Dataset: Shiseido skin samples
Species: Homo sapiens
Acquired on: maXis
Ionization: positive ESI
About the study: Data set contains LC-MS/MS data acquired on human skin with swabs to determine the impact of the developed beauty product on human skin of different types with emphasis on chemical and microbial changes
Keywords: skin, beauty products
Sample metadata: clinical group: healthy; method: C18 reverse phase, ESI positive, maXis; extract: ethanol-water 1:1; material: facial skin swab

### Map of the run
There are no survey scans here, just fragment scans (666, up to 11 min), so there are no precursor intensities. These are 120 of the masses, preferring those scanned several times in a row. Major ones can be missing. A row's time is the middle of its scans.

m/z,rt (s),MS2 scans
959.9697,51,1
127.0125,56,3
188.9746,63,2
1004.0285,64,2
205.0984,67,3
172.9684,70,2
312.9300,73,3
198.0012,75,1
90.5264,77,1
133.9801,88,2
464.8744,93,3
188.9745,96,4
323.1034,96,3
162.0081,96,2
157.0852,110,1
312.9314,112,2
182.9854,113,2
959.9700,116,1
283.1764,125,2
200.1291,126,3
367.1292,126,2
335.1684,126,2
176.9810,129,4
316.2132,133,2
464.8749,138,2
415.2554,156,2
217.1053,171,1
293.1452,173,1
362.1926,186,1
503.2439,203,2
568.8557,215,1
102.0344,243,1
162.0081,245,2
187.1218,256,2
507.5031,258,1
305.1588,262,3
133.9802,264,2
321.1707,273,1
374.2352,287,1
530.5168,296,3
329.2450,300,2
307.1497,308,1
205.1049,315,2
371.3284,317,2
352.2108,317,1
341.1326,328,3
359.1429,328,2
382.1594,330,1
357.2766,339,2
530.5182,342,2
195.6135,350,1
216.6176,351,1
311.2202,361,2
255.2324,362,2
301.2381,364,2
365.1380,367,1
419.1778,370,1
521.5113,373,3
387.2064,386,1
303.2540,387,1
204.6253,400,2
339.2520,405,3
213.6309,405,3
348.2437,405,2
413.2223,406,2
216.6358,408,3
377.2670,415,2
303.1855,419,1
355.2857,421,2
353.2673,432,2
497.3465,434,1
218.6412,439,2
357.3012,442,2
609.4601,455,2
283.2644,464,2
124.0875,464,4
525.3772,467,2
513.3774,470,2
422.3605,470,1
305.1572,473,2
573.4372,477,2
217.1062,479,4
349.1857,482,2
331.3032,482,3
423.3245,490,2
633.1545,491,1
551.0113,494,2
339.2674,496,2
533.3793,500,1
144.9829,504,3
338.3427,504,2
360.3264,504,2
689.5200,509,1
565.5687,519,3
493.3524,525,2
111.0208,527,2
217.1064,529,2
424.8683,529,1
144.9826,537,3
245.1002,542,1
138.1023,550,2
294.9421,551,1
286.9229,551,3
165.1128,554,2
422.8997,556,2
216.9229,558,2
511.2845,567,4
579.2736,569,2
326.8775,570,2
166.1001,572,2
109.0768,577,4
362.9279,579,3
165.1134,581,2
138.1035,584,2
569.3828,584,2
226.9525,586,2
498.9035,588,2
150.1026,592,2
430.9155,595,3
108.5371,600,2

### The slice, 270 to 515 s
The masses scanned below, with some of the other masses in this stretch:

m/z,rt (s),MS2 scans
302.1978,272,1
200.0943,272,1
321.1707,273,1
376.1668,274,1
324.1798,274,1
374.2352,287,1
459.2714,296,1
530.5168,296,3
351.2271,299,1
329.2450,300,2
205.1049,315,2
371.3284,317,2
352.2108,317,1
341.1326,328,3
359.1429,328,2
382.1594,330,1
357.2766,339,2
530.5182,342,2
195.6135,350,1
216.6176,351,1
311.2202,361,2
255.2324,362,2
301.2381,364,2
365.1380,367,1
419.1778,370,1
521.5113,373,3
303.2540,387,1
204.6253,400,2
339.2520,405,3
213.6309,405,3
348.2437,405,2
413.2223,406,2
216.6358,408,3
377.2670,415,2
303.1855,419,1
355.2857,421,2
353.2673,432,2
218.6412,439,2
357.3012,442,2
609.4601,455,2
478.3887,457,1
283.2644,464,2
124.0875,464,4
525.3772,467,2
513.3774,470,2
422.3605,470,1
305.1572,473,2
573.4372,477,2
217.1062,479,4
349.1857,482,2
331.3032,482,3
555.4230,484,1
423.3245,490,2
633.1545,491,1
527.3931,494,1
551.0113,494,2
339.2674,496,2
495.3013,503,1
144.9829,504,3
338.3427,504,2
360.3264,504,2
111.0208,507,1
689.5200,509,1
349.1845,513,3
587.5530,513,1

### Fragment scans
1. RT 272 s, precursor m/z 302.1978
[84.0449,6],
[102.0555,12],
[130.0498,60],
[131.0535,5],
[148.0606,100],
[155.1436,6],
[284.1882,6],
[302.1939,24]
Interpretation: [M+H]+ of C15H27NO5, probably Glu-C10:0, CCCCCCCCCC(=O)NC(CCC(=O)O)C(=O)O. Confidence 0.76. Class: Carboxylic acids and derivatives.
Peak assignments:
- 84.0449 C4H6NO+
- 102.0555 C4H8NO2+
- 130.0498 C5H8NO3+
- 148.0606 C5H10NO4+ (*NC(CCC(=O)O)C(=O)O)
- 155.1436 C10H19O+ (*C(=O)CCCCCCCCC)
- 284.1882 C15H26NO4+ (loss of H2O)
- 302.1939 precursor
Structure candidates for C15H27NO5 [M+H]+, most likely first:
- Glu-C10:0, CCCCCCCCCC(=O)NC(CCC(=O)O)C(=O)O 0.76
- not listed 0.24

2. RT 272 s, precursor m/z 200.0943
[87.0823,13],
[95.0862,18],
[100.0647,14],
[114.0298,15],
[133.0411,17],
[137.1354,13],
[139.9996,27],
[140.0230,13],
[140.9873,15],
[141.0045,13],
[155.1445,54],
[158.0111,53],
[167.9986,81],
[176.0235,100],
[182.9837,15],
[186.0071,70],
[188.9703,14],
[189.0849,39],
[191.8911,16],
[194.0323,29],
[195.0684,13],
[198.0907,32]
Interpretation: No annotation.

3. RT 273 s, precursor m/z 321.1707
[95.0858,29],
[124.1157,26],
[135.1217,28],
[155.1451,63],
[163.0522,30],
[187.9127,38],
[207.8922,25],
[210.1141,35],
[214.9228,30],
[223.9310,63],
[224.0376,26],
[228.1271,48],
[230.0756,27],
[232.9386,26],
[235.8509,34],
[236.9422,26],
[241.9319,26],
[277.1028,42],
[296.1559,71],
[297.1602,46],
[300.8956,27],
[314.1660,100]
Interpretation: No confident match or formula.

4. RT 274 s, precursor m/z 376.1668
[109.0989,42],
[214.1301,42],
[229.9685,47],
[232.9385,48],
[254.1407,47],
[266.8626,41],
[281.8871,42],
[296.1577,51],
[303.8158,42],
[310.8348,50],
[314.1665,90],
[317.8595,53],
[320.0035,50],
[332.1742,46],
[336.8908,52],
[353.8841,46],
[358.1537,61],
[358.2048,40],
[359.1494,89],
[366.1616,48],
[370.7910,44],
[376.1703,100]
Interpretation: Best ion formula, uncertain: C19H23FN3O4+. Much of the strong signal is not assigned to this ion.

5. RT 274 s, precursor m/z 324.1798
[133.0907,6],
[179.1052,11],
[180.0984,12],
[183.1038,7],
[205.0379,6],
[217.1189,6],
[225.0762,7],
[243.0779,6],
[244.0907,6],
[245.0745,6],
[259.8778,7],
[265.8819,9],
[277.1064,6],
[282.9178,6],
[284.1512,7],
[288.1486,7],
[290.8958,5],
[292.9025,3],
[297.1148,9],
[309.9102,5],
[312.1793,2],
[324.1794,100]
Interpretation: Elutes with scan 1, and the two masses fit one molecule, C15H27NO5, as [M+H]+ there and [M+Na]+ here. That would make the ion C15H27NNaO5+.

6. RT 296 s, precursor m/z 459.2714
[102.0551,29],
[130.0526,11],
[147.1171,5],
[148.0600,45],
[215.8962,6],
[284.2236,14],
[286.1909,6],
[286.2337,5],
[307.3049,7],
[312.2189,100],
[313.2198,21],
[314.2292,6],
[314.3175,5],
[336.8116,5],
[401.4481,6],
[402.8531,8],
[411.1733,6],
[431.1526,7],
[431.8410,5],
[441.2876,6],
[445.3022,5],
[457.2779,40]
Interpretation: Best ion formula, uncertain: C22H39N2O8+. Confidence 0.55.
Peak assignments:
- 102.0551 C4H8NO2+
- 147.1171 C11H15+
- 148.0600 C5H10NO4+
- 284.2236 C16H30NO3+
- 312.2189 C17H30NO4+
- 314.2292 C17H32NO4+
Structure candidates for C22H38N2O8 [M+H]+, most likely first:
- CCCCCCCCCCCC(=O)NC(CCC(=O)NC(CCC(=O)O)C(=O)O)C(=O)O 0.39
- not listed 0.61

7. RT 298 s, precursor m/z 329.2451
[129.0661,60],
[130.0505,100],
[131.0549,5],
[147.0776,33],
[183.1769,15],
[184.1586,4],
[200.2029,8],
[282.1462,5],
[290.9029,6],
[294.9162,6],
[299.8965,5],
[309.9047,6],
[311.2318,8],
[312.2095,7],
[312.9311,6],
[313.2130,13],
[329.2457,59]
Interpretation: [M+H]+ of C17H32N2O4; a weak lead is 5-amino-2-(dodecanoylamino)-5-oxopentanoic acid, CCCCCCCCCCCC(=O)NC(CCC(N)=O)C(=O)O or something close to it. Confidence 0.58. Class: Carboxylic acids and derivatives.
Peak assignments:
- 129.0661 C5H9N2O2+
- 130.0505 C5H8NO3+
- 147.0776 C5H11N2O3+
- 200.2029 C12H26NO+
- 311.2318 C17H31N2O3+ (loss of H2O)
- 313.2130 C16H29N2O4+ (loss of CH4)
- 329.2457 precursor

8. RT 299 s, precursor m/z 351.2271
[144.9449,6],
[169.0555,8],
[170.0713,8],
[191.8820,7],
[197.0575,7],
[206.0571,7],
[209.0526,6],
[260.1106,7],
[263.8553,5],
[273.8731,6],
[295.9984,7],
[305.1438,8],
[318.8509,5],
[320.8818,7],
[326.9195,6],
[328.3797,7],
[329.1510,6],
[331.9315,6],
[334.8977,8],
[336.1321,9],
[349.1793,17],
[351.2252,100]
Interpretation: Appears at about the same time as scan 7, and the two masses fit one molecule, C17H32N2O4, as [M+H]+ there and [M+Na]+ here. So this ion is probably C17H32N2NaO4+.

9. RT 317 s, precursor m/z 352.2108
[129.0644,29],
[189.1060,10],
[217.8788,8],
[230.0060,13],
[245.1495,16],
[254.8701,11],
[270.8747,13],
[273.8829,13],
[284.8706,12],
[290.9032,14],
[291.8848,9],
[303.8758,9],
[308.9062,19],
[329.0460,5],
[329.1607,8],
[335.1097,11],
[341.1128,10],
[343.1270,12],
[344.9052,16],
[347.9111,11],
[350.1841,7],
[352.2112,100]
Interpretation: Composition C17H31NNaO5+; not identified further. Another ion of the same compound would help confirm this. Much of the strong signal is not assigned to this ion.

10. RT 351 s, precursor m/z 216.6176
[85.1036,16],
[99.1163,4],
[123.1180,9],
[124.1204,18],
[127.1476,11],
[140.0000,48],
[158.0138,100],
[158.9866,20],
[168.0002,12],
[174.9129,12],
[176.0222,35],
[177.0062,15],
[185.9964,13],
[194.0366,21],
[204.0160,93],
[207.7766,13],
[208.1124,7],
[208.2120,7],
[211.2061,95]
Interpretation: Not annotated.

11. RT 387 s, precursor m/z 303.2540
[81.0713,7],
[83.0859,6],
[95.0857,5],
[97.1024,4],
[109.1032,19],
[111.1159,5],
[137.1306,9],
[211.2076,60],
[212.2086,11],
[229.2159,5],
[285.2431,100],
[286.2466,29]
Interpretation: Tentative: MG 14:0 (C17H34O4, [M+H]+). Compound class: monoacylglycerol.
Peak assignments:
- 81.0713 C6H9+
- 83.0859 C6H11+
- 95.0857 C7H11+
- 97.1024 C7H13+
- 111.1159 C8H15+
- 211.2076 C14H27O+ (loss of C3H8O3)
- 229.2159 C14H29O2+ (loss of C3H6O2)
- 285.2431 C17H33O3+ (loss of H2O)

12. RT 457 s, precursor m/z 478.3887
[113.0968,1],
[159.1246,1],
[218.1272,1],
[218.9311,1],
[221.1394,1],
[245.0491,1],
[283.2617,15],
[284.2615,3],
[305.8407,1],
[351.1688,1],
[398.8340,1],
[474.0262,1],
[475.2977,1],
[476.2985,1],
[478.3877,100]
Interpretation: Ranked ion formulas (unconfirmed): C29H52NO4+, score 0.35.

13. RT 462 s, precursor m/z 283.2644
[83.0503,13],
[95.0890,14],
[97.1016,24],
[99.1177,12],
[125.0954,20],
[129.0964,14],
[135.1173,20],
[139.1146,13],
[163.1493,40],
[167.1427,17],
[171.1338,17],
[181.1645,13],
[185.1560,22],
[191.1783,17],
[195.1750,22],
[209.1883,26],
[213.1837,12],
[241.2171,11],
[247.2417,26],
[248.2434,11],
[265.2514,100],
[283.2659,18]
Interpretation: Composition C18H35O2+; not identified further. Confidence 0.98. Class: Fatty Acyls.
Peak assignments:
- 83.0503 C5H7O+
- 97.1016 C7H13+
- 99.1177 C7H15+
- 125.0954 C8H13O+
- 135.1173 C10H15+
- 167.1427 C11H19O+
- 185.1560 C11H21O2+ (loss of C7H14)
- 195.1750 C13H23O+ (loss of C5H12O)
- 209.1883 C14H25O+ (loss of C4H10O)
- 213.1837 C13H25O2+ (loss of C5H10)
- 241.2171 C15H29O2+ (loss of C3H6)
- 247.2417 C18H31+ (loss of 2 H2O)
- 265.2514 C18H33O+ (loss of H2O)
- 283.2659 precursor

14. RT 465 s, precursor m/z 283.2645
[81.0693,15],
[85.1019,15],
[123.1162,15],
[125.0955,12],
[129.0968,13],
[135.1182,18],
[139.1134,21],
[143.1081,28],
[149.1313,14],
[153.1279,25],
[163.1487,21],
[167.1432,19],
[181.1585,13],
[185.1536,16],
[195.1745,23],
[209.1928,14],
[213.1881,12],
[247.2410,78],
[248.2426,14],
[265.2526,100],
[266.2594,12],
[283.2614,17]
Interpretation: Composition C18H35O2+; not identified further. Confidence 1.00.
Peak assignments:
- 81.0693 C6H9+
- 85.1019 C6H13+
- 123.1162 C9H15+
- 125.0955 C8H13O+
- 135.1182 C10H15+
- 139.1134 C9H15O+
- 143.1081 C8H15O2+
- 149.1313 C11H17+
- 153.1279 C10H17O+
- 167.1432 C11H19O+
- 181.1585 C12H21O+
- 185.1536 C11H21O2+ (loss of C7H14)
- 195.1745 C13H23O+ (loss of C5H12O)
- 247.2410 C18H31+ (loss of 2 H2O)
- 265.2526 C18H33O+ (loss of H2O)
- 283.2614 precursor

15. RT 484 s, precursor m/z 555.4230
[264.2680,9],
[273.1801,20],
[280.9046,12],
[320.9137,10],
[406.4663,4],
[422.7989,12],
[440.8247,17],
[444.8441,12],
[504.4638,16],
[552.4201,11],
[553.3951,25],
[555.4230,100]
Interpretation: Best ion formula, uncertain: C30H60NaO7+. Another ion of the same compound would help confirm this.

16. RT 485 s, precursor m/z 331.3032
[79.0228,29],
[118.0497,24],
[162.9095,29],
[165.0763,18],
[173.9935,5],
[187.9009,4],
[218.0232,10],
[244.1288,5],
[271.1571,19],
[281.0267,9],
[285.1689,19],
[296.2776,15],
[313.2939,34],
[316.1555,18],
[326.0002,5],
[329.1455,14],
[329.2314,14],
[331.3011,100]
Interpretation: Losses from the precursor: H2O to 313.2939.

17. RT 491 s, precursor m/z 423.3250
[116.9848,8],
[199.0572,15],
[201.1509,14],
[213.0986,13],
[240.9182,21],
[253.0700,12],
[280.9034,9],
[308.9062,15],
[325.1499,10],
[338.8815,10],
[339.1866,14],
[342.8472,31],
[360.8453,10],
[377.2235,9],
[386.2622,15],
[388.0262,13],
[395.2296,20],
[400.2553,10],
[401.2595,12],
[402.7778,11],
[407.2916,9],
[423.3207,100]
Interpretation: Best ion formula, uncertain: C27H44NaO2+. Another ion of the same compound would help confirm this. Much of the strong signal is not assigned to this ion.

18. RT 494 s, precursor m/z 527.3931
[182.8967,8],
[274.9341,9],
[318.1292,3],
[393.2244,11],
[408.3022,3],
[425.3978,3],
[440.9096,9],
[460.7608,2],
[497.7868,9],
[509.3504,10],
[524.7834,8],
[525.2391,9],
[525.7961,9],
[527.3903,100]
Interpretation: Composition C28H56NaO7+; not identified further. Another ion of the same compound would help confirm this.

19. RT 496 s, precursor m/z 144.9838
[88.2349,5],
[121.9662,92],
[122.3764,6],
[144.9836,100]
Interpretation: Best ion formula, uncertain: C5H2N2NaS+. A better scan would help confirm this.

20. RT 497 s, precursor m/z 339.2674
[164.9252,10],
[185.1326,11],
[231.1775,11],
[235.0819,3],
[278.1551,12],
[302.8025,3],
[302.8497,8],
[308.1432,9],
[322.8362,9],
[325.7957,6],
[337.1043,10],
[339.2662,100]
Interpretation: Best ion formula, uncertain: C22H36NaO+. Another ion of the same compound would help confirm this.

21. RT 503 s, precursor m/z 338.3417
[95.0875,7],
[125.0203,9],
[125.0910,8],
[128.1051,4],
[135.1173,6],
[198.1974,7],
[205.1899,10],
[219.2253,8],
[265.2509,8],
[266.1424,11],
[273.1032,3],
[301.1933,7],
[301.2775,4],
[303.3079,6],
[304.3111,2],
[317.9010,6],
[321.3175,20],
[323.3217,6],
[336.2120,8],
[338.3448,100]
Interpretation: Composition C22H44NO+; not identified further. A better scan would help confirm this.

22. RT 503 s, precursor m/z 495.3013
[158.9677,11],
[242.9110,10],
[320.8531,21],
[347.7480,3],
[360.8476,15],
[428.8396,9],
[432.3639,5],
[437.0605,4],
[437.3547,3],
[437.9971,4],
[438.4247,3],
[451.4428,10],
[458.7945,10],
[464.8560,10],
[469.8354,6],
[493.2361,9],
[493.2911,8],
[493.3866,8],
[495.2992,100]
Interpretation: Composition C29H45NaO3P+; not identified further. Another ion of the same compound would help confirm this.

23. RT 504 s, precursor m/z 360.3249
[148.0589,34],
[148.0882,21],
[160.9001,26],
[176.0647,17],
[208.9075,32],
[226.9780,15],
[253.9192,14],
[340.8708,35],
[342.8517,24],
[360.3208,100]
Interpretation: Composition C22H43NNaO+; not identified further. Another ion of the same compound would help confirm this.

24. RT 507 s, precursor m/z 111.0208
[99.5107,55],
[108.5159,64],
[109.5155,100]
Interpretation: Best ion formula, uncertain: C2H8O3P+. A better scan would help confirm this.

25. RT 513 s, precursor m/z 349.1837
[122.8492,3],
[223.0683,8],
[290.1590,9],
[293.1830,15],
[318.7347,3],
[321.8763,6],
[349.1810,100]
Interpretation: Best ion formula, uncertain: C18H23F2N4O+. Confidence 0.68.
Peak assignments:
- 223.0683 C11H9F2N2O+
- 293.1830 C17H23F2N2+ (loss of CN2O)
- 349.1810 precursor

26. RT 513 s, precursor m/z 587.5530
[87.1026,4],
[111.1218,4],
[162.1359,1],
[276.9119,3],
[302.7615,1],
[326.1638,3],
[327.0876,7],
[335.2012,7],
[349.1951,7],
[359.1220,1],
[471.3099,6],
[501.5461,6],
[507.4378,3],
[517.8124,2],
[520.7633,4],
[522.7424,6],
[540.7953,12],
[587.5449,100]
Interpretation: Best ion formula, uncertain: C36H72N2NaO2+. Another ion of the same compound would help confirm this.

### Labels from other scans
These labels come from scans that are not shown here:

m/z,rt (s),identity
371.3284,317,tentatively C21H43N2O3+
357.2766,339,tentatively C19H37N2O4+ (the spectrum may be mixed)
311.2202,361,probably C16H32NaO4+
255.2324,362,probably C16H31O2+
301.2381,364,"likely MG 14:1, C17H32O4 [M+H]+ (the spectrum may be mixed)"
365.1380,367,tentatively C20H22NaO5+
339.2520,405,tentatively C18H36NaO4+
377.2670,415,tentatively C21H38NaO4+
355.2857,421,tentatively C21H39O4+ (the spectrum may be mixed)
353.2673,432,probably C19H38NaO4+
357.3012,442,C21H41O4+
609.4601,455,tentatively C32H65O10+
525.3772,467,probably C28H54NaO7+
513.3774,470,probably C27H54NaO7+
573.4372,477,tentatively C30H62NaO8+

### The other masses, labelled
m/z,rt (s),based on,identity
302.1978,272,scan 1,"likely Glu-C10:0, C15H27NO5 [M+H]+"
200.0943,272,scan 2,unlabelled
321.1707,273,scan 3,unlabelled
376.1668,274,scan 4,tentatively C19H23FN3O4+ (the spectrum may be mixed)
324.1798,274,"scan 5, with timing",probably [M+Na]+ of the molecule that gives 302.1978 (likely Glu-C10:0)
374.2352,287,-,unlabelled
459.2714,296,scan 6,tentatively C22H39N2O8+
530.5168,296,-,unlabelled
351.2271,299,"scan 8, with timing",probably [M+Na]+ of the molecule that gives 329.2450 (C17H32N2O4)
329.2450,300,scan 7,"tentatively 5-amino-2-(dodecanoylamino)-5-oxopentanoic acid or an isomer, C17H32N2O4 [M+H]+"
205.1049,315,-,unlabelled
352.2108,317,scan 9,probably C17H31NNaO5+ (the spectrum may be mixed)
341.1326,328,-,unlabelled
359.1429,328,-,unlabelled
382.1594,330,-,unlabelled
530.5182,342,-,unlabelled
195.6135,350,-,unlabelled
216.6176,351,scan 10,unlabelled
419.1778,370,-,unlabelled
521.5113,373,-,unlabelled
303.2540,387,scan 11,"tentatively MG 14:0 or an isomer, C17H34O4 [M+H]+"
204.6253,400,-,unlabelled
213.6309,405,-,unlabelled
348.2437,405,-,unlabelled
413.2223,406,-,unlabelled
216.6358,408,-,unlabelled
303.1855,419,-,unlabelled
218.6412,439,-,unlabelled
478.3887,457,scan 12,unlabelled
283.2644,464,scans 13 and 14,C18H35O2+
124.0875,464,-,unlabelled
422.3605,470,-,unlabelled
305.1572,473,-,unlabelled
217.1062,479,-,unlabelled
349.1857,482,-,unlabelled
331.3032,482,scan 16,unlabelled
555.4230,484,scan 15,tentatively C30H60NaO7+
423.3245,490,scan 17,tentatively C27H44NaO2+ (the spectrum may be mixed)
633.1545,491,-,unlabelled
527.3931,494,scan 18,probably C28H56NaO7+
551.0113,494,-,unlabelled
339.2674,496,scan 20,tentatively C22H36NaO+
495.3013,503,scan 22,probably C29H45NaO3P+
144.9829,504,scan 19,tentatively C5H2N2NaS+
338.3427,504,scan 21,probably C22H44NO+
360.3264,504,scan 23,probably C22H43NNaO+
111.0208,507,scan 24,tentatively C2H8O3P+
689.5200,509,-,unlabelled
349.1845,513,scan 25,tentatively C18H23F2N4O+
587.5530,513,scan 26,tentatively C36H72N2NaO2+

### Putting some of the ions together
- At 272 s, 2 masses probably come from one molecule, likely Glu-C10:0 (C15H27NO5): 302.1978 [M+H]+ and 324.1798 [M+Na]+.
- At 300 s, 2 masses probably come from one molecule, tentatively 5-amino-2-(dodecanoylamino)-5-oxopentanoic acid or an isomer (C17H32N2O4): 329.2450 [M+H]+ and 351.2271 [M+Na]+.